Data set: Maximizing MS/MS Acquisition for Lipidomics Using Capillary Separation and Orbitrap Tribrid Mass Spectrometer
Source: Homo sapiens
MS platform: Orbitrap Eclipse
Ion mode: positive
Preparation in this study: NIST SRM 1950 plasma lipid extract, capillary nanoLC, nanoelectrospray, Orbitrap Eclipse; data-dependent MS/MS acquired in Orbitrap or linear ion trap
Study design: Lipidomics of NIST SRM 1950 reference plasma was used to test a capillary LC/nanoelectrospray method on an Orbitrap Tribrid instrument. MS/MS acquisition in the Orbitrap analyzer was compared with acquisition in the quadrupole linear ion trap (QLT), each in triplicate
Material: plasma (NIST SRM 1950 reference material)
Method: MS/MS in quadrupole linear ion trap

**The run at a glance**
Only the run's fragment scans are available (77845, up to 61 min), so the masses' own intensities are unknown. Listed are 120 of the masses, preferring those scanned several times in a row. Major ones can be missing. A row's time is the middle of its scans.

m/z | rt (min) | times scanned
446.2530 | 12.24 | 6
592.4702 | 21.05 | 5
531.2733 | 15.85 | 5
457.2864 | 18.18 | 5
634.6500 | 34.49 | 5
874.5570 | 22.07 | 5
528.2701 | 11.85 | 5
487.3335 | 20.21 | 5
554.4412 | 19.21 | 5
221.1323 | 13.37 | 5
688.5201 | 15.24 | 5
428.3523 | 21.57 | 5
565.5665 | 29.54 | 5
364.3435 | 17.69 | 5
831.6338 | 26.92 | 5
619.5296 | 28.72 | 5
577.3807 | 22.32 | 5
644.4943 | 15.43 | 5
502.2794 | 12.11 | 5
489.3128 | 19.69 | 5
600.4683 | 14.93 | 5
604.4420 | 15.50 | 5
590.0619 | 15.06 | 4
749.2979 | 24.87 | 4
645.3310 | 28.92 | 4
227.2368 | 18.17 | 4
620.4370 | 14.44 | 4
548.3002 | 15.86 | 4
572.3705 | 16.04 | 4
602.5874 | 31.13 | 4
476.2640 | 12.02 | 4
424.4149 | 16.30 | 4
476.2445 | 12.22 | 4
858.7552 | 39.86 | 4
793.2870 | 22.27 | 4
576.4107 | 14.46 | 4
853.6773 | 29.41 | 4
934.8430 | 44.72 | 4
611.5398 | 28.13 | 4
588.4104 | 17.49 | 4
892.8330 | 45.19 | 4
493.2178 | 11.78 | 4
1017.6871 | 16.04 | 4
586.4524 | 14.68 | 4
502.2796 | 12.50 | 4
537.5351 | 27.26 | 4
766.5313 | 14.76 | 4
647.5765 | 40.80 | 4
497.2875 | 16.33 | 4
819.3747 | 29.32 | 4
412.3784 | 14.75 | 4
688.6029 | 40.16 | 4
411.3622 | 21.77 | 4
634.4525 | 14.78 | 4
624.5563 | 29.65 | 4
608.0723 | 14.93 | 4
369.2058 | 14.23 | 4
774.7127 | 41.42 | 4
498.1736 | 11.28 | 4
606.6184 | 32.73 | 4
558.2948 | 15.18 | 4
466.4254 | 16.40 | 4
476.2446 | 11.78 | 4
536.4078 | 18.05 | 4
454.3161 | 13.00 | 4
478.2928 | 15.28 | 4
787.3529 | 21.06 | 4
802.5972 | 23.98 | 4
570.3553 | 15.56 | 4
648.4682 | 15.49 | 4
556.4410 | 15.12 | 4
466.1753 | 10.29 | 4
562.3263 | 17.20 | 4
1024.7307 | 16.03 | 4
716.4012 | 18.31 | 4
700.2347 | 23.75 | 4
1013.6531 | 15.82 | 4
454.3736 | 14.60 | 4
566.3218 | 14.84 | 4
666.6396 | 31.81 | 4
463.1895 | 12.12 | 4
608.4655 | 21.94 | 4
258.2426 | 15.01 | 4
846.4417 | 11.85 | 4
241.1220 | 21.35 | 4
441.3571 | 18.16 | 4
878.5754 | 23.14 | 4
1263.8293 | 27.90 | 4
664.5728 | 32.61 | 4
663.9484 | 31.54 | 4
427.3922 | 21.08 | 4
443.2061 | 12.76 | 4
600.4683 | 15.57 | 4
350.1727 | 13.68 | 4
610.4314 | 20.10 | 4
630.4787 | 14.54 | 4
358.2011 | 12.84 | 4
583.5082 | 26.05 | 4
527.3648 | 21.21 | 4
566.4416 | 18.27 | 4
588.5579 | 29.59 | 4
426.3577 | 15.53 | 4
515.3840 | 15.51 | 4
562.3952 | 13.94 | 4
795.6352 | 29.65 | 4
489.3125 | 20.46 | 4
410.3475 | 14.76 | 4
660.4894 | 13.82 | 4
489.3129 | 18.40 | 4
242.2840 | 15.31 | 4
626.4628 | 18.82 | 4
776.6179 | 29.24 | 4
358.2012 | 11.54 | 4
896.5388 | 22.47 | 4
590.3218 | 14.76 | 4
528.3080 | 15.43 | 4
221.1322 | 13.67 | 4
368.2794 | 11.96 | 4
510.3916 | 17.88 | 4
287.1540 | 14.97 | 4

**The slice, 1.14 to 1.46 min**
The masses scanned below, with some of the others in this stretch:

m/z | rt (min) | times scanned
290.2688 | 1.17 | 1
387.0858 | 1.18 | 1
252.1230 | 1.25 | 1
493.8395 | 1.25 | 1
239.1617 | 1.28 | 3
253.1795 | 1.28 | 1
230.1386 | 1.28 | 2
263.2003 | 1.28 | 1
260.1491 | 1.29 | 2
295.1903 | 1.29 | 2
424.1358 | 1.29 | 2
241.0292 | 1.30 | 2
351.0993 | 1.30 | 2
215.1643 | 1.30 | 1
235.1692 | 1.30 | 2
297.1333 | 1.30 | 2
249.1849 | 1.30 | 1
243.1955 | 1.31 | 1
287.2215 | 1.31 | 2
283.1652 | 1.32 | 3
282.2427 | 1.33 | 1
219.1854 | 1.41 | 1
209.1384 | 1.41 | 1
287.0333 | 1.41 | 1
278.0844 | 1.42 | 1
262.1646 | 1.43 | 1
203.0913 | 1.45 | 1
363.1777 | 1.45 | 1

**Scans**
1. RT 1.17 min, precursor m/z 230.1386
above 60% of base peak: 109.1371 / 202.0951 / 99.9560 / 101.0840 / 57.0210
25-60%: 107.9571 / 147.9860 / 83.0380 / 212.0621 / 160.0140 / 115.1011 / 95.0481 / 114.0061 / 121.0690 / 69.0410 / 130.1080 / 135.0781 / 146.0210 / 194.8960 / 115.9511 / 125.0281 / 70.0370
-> Ion formula probably C11H20NO4+.

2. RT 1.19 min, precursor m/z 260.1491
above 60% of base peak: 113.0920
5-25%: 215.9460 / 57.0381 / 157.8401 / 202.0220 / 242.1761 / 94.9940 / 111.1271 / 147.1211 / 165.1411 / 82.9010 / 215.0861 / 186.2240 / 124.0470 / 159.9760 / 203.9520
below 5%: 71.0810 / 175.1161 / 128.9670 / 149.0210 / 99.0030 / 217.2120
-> Ion formula probably C12H22NO5+. Much of the strong signal is not assigned to this ion.

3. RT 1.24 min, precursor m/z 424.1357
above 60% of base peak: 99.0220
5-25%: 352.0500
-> Ion formula probably C19H26N3O4S2+.

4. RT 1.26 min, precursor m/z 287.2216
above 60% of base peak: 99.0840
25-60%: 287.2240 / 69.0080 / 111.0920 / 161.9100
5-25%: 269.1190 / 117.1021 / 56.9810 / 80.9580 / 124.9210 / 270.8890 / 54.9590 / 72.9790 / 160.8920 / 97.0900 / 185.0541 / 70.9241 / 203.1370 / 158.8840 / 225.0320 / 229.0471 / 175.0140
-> Formula: undetermined. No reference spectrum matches.

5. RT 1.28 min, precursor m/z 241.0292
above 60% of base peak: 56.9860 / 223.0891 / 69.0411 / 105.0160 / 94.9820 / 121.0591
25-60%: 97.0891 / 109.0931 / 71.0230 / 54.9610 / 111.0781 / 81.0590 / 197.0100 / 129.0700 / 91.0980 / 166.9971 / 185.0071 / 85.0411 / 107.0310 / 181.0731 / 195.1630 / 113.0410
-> Ion formula probably C12H10NaO2S+. Another ion of the same compound would help confirm this. Much of the strong signal is not assigned to this ion.

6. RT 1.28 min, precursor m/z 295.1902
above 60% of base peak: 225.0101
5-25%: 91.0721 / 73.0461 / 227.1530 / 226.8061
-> Likely siloxane background ion. A better scan would help confirm this.

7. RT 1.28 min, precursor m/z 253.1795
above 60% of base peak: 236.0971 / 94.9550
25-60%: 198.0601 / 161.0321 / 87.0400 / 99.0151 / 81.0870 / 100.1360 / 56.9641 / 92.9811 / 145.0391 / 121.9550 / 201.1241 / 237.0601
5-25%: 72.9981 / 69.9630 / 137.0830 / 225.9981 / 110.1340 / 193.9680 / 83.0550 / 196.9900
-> Ion formula probably C15H25O3+. Another ion of the same compound would help confirm this. Much of the strong signal is not assigned to this ion.

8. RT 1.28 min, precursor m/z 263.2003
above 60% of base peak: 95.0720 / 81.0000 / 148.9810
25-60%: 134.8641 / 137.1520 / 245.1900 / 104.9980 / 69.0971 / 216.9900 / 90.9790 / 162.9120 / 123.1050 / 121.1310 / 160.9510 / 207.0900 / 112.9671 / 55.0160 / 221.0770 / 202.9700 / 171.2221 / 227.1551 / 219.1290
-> Ion formula probably C17H27O2+. Much of the strong signal is not assigned to this ion.

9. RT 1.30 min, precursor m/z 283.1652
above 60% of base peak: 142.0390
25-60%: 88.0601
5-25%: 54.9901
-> Ion formula probably C14H23N2O4+. A better scan would help confirm this. Much of the strong signal is not assigned to this ion.

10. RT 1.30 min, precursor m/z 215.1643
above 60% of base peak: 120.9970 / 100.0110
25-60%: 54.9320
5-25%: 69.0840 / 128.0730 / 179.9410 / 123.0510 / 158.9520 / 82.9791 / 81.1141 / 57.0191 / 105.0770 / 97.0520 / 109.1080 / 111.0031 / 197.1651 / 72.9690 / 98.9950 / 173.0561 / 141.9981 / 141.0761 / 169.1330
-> Formula: undetermined. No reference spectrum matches.

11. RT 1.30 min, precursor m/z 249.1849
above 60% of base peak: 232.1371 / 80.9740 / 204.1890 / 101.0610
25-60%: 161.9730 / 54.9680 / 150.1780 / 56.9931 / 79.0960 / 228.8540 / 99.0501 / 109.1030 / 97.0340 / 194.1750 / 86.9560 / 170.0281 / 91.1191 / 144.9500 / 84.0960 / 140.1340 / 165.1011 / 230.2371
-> Ion formula probably C16H25O2+. Much of the strong signal is not assigned to this ion.

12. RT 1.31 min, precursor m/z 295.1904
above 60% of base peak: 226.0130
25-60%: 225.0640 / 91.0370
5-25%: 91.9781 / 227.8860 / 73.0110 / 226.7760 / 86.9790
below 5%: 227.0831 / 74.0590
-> Likely siloxane background ion. A better scan would help confirm this.

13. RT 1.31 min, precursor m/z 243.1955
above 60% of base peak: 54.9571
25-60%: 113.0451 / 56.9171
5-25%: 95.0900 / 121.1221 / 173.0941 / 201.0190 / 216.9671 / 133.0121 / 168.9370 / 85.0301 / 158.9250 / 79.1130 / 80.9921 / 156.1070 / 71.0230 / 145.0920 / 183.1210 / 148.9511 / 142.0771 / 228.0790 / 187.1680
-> Ion formula probably C14H27O3+. Another ion of the same compound would help confirm this. Much of the strong signal is not assigned to this ion.

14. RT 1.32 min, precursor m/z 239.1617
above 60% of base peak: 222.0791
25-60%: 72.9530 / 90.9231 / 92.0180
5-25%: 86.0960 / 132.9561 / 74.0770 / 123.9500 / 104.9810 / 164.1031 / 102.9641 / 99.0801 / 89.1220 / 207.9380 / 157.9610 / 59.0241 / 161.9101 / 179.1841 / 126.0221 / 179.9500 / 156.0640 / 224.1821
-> Formula: undetermined. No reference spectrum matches.

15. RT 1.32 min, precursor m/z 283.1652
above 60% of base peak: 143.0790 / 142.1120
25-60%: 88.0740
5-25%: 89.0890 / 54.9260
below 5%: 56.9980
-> Ion formula probably C14H23N2O4+. A better scan would help confirm this. Much of the strong signal is not assigned to this ion.

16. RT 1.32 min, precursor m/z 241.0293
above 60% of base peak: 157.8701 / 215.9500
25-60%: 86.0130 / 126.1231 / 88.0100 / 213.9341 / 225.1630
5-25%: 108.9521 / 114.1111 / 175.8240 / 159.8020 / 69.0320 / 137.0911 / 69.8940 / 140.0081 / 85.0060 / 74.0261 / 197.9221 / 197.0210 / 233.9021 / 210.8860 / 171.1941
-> Ion formula probably C12H10NaO2S+. Another ion of the same compound would help confirm this. Much of the strong signal is not assigned to this ion.

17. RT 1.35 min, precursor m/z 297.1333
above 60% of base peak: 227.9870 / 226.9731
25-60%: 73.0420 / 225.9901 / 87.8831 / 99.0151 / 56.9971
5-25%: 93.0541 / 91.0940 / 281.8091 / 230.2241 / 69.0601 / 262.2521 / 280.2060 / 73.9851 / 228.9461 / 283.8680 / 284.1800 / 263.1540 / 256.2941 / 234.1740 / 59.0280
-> Formula: undetermined. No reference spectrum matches.

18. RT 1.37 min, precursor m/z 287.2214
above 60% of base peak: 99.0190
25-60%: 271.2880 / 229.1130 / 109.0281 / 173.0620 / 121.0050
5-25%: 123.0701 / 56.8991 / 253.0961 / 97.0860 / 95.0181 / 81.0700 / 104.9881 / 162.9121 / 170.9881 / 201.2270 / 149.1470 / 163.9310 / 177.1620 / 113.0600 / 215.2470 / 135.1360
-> Ion formula probably C16H31O4+. Much of the strong signal is not assigned to this ion.

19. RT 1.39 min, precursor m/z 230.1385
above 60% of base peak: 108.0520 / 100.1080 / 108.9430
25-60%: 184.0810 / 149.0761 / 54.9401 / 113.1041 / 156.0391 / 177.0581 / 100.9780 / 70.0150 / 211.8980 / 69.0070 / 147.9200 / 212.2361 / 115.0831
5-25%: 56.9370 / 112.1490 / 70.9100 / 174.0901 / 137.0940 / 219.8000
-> Ion formula probably C11H20NO4+. Much of the strong signal is not assigned to this ion.

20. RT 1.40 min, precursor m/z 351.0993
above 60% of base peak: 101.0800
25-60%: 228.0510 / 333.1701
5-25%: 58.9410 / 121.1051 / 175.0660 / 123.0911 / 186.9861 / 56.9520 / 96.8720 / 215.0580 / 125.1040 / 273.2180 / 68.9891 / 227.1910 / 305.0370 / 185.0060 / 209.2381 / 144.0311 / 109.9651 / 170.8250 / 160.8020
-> Losses from the precursor: C6H8O6 to 175.0660. Formula: undetermined. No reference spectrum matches.

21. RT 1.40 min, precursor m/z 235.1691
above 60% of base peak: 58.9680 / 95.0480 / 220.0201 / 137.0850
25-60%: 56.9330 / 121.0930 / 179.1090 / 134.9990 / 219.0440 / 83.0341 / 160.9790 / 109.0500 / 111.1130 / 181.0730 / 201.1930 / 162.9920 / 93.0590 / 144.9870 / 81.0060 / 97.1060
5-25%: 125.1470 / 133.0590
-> Ion formula probably C15H23O2+. Much of the strong signal is not assigned to this ion.

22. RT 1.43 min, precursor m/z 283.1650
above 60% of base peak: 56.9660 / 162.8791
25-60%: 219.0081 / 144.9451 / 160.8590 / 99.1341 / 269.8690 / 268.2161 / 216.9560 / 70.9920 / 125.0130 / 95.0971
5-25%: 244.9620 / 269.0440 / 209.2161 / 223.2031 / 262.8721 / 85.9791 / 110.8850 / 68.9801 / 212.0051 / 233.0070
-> Ion formula probably C14H23N2O4+. A better scan would help confirm this. Much of the strong signal is not assigned to this ion.

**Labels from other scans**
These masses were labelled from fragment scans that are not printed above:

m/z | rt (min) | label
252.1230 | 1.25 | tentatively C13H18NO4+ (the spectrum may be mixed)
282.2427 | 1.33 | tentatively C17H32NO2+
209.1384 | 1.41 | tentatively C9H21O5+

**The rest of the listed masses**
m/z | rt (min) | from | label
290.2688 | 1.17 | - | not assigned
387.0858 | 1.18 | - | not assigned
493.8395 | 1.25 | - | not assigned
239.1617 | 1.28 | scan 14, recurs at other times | not assigned (perhaps background, or a peak's tail)
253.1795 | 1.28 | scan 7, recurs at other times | tentatively C15H25O3+ (the spectrum may be mixed) (perhaps background, or a peak's tail)
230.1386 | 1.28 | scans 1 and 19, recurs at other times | tentatively C11H20NO4+ (perhaps background, or a peak's tail)
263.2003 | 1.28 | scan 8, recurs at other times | tentatively C17H27O2+ (the spectrum may be mixed) (perhaps background, or a peak's tail)
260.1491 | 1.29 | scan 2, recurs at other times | tentatively C12H22NO5+ (the spectrum may be mixed) (perhaps background, or a peak's tail)
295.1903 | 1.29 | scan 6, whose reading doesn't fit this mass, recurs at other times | not assigned (perhaps background, or a peak's tail)
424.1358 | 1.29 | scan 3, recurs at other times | tentatively C19H26N3O4S2+ (perhaps background, or a peak's tail)
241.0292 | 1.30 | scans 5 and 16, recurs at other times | tentatively C12H10NaO2S+ (the spectrum may be mixed) (perhaps background, or a peak's tail)
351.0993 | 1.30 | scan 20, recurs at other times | not assigned (perhaps background, or a peak's tail)
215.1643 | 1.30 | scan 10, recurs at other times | not assigned (perhaps background, or a peak's tail)
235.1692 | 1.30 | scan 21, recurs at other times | tentatively C15H23O2+ (the spectrum may be mixed) (perhaps background, or a peak's tail)
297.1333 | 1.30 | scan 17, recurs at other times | not assigned (perhaps background, or a peak's tail)
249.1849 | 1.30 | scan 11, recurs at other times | tentatively C16H25O2+ (the spectrum may be mixed) (perhaps background, or a peak's tail)
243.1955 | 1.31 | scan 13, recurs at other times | tentatively C14H27O3+ (the spectrum may be mixed) (perhaps background, or a peak's tail)
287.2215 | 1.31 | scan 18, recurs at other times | tentatively C16H31O4+ (the spectrum may be mixed) (perhaps background, or a peak's tail)
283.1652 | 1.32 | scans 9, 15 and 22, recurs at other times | tentatively C14H23N2O4+ (the spectrum may be mixed) (perhaps background, or a peak's tail)
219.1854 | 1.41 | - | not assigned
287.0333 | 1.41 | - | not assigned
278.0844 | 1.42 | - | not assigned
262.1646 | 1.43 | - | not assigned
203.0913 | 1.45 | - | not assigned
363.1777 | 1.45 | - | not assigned